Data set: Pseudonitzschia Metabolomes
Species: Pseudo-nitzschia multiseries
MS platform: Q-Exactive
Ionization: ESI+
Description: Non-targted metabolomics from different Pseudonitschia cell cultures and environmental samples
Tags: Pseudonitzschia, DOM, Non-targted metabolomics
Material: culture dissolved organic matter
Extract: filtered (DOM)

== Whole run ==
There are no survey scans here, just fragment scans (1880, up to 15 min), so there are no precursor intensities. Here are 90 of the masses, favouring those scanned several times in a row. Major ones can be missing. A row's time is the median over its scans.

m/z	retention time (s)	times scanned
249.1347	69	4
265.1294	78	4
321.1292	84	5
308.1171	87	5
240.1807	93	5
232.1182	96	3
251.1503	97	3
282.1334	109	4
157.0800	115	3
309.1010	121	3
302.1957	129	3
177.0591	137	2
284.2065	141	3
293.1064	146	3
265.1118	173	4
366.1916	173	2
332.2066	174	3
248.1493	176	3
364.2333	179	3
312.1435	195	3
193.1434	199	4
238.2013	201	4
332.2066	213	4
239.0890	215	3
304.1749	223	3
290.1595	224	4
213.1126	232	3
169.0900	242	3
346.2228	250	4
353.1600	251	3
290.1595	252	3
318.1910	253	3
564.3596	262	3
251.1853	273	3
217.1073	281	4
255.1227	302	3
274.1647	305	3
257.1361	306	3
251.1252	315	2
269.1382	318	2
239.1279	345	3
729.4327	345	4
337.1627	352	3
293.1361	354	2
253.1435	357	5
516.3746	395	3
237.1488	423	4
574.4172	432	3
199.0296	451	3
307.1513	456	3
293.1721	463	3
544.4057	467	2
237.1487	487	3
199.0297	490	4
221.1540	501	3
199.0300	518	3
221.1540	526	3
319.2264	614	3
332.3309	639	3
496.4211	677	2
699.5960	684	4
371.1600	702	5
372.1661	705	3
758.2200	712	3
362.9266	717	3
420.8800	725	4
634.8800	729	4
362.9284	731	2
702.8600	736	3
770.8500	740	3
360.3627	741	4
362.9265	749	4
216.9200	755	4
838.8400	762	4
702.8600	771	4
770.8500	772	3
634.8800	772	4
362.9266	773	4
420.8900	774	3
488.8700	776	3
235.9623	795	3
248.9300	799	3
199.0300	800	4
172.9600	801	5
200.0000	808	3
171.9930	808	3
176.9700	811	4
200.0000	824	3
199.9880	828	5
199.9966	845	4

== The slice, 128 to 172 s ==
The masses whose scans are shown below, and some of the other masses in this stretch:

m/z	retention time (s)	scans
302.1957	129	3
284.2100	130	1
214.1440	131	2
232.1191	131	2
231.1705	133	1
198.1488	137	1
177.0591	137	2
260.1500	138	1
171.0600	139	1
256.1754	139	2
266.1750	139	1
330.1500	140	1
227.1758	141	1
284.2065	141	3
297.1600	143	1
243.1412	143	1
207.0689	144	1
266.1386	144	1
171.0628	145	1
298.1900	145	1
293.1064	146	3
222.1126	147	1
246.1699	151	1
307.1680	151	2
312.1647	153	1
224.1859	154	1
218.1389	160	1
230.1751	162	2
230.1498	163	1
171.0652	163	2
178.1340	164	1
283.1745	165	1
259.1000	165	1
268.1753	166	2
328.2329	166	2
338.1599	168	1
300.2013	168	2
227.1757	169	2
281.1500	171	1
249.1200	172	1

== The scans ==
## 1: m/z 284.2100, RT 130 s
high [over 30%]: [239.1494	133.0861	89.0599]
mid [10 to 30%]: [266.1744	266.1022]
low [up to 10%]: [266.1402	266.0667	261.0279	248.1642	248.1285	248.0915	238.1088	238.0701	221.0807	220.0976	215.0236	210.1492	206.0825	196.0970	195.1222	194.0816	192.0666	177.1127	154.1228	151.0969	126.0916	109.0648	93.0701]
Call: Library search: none. Formula: undetermined.

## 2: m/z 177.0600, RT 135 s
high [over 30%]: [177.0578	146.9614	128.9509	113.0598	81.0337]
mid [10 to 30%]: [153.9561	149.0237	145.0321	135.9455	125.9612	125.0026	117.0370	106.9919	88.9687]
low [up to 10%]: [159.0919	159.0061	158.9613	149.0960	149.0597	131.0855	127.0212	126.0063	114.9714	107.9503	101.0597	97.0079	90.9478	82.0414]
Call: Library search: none. Formula: undetermined. Small ions: 131.0855 C10H11+, 113.0598 C6H9O2+.

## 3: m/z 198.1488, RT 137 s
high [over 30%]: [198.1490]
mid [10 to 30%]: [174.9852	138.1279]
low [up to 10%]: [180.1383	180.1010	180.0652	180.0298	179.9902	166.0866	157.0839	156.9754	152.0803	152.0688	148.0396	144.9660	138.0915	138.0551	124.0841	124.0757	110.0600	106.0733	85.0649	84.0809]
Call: The ion is C11H20NO2+. This scan alone may not settle the call.

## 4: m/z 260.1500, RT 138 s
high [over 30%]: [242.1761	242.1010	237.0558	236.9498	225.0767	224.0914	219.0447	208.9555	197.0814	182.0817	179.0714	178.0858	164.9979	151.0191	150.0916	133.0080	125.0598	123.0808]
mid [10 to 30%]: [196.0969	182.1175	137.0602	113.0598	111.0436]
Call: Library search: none. Formula: undetermined. Small ions: 125.0598 C7H9O2+, 123.0808 C8H11O+, 113.0598 C6H9O2+.

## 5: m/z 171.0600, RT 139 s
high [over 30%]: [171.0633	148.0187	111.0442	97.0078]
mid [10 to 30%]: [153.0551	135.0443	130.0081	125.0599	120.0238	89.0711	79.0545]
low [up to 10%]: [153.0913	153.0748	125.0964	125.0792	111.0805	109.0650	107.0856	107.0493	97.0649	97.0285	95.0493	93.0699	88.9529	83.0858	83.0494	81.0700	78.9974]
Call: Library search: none. Formula: undetermined. Small ions: 111.0805 C7H11O+, 109.0650 C7H9O+, 107.0493 C7H7O+, 97.0649 C6H9O+, 95.0493 C6H7O+, 93.0699 C7H9+, 83.0858 C6H11+, 83.0494 C5H7O+, 81.0700 C6H9+, 79.0545 C6H7+.

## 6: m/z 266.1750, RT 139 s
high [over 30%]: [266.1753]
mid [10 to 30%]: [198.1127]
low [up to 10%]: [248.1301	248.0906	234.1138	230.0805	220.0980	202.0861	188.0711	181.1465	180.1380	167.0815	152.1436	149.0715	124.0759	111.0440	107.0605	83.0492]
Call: Best ion formula, uncertain: C15H24NO3+.
Fragment ions: 266.1753: precursor; 198.1127: C10H16NO3+ (C5H8 lost); 180.1380: C11H18NO+ (C4H6O2 lost); 152.1436: C10H18N+; 124.0759: C7H10NO+; 111.0440: C6H7O2+; 83.0492: C5H7O+

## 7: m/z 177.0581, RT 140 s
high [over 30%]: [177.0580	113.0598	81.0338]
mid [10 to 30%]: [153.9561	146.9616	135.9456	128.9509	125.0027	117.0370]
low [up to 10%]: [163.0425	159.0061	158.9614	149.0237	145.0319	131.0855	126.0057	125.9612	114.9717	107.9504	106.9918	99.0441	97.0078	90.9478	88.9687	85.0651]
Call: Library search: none. Formula candidates: C7H13O3S+, score 0.24. Losses from the precursor: C2H4O2 to 117.0370. Small ions: 113.0598 C6H9O2+.

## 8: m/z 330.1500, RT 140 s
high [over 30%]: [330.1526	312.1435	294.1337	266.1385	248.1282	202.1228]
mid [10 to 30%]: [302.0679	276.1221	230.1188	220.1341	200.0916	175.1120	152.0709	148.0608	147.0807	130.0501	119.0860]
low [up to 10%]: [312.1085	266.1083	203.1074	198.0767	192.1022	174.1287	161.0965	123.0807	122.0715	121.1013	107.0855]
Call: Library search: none. Formula: undetermined. Small ions: 174.1287 C12H16N+, 152.0709 C8H10NO2+, 148.0608 C5H10NO4+, 130.0501 C5H8NO3+, 123.0807 C8H11O+, 122.0715 C6H8N3+, 121.1013 C9H13+, 119.0860 C9H11+, 107.0855 C8H11+.

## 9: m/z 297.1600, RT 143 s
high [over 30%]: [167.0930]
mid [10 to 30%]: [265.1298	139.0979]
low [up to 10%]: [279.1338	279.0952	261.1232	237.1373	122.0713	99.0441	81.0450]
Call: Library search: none. Formula: undetermined. Small ions: 139.0979 C6H11N4+, 122.0713 C6H8N3+, 99.0441 C5H7O2+.

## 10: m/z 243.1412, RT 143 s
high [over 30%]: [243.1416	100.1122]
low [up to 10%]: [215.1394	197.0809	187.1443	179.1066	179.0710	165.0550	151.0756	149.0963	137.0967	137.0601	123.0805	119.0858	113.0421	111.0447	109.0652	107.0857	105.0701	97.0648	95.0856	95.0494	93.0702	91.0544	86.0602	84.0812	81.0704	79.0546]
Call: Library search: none. Formula: undetermined. Small ions: 123.0805 C8H11O+, 109.0652 C7H9O+, 107.0857 C8H11+, 95.0856 C7H11+, 95.0494 C6H7O+, 93.0702 C7H9+, 86.0602 C4H8NO+, 84.0812 C5H10N+, 81.0704 C6H9+, 79.0546 C6H7+.

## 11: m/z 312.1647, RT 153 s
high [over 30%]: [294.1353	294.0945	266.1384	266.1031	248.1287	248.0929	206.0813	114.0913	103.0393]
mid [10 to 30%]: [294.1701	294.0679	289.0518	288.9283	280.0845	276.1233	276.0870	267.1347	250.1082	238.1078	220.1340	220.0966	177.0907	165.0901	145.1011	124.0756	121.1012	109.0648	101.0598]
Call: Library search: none. Formula: undetermined. Small ions: 145.1011 C11H13+, 121.1012 C9H13+, 114.0913 C6H12NO+, 109.0648 C7H9O+, 103.0393 C4H7O3+, 101.0598 C5H9O2+.

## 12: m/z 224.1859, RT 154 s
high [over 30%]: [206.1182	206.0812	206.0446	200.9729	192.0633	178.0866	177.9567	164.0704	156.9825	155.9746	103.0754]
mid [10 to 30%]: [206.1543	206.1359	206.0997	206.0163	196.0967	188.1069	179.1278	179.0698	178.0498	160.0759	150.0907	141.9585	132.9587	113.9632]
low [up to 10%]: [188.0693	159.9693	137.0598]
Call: Best ion formula, uncertain: C10H26NO4+. The call may need more than this one scan.

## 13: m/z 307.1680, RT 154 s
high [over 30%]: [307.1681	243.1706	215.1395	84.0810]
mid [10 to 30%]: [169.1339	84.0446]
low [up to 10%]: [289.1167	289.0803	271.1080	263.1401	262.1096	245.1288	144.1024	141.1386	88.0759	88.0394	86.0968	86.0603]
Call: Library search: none. Formula candidates: C13H27N2O4S+, score 0.23. Small ions: 169.1339 C9H17N2O+, 141.1386 C8H17N2+, 88.0394 C3H6NO2+, 86.0603 C4H8NO+, 84.0810 C5H10N+, 84.0446 C4H6NO+.

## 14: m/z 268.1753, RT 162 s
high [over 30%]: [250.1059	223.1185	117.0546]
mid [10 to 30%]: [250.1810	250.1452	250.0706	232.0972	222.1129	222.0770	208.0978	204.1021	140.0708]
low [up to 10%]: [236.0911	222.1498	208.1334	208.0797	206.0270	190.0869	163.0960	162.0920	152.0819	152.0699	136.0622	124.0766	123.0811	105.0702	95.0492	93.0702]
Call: The ion is C11H26NO6+. This scan alone may not settle the call.
Fragment ions: 223.1185: C9H19O6+ (C2H7N lost); 163.0960: C7H15O4+; 152.0699: C8H10NO2+; 123.0811: C8H11O+; 117.0546: C5H9O3+; 105.0702: C8H9+; 95.0492: C6H7O+; 93.0702: C7H9+

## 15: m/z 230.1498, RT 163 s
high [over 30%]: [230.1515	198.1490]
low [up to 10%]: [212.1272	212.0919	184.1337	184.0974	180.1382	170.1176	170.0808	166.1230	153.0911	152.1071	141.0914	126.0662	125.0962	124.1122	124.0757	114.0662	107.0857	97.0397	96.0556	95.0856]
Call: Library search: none. Formula: undetermined. Small ions: 170.1176 C9H16NO2+, 152.1071 C9H14NO+, 141.0914 C8H13O2+, 125.0962 C8H13O+, 124.1122 C8H14N+, 114.0662 C4H8N3O+.

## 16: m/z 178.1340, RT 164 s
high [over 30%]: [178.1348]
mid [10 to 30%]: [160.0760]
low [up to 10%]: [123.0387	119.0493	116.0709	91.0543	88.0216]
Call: Best ion formula, uncertain: C10H16N3+. The call may need more than this one scan.

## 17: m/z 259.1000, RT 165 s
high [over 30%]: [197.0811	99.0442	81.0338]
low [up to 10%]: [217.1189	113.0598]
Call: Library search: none. Formula candidates: C12H19O4S+, score 0.85. If C12H19O4S+: assigned product ions: 197.0811 C10H13O4+, 99.0442 C5H7O2+, 81.0338 C5H5O+.

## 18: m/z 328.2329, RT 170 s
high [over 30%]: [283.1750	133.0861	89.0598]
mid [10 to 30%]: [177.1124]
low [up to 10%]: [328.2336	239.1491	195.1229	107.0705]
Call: Tentatively CCOCCOCCOCCOCCOCCOCCO (C14H30O7, [M+NH4]+).
Possible structures for C14H30O7 [M+NH4]+ (probability): CCOCCOCCOCCOCCOCCOCCO, p=0.63; none of these, p=0.37
Fragment ions: 328.2336: precursor; 283.1750: C12H27O7+ (C2H7N lost); 239.1491: C10H23O6+ (C4H11NO lost); 195.1229: C8H19O5+; 177.1124: C8H17O4+; 133.0861: C6H13O3+; 89.0598: C4H9O2+

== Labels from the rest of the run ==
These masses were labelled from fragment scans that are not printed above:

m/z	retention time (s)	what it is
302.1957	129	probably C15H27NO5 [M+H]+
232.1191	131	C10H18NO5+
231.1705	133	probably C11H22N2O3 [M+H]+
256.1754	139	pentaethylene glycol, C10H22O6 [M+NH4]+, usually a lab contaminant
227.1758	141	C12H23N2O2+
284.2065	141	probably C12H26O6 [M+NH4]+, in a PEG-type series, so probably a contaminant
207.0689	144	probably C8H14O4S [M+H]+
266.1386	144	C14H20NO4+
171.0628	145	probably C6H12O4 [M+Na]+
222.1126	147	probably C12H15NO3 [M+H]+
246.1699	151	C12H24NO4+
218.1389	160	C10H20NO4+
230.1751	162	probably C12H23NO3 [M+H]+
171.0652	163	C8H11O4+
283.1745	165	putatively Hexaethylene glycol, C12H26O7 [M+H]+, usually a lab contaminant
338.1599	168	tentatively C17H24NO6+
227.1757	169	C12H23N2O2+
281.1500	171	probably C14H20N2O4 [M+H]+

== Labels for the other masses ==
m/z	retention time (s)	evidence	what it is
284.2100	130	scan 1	no label
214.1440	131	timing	probably [M+H-NH3]+ of the molecule that gives 231.1705 (C11H22N2O3)
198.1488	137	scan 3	probably C11H20NO2+
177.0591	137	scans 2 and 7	no label
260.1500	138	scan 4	no label
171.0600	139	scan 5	no label
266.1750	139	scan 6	tentatively C15H24NO3+
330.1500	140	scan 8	no label
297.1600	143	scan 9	no label
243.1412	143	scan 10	no label
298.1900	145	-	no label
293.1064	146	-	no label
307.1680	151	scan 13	no label
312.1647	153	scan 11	no label
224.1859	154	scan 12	tentatively C10H26NO4+
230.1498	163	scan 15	no label
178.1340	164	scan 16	tentatively C10H16N3+
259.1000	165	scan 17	no label
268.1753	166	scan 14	probably C11H26NO6+
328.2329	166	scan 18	tentatively CCOCCOCCOCCOCCOCCOCCO, C14H30O7 [M+NH4]+, usually a lab contaminant
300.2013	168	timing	probably [M+NH4]+ of the molecule that gives 283.1745 (putatively Hexaethylene glycol), usually a lab contaminant
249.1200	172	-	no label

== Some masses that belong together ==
- At 133 s, 2 masses probably come from one molecule, C11H22N2O3: 231.1705 [M+H]+ and 214.1440 [M+H-NH3]+.
- At 165 s, 2 masses probably come from one molecule, putatively Hexaethylene glycol (C12H26O7), usually a lab contaminant: 283.1745 [M+H]+ and 300.2013 [M+NH4]+.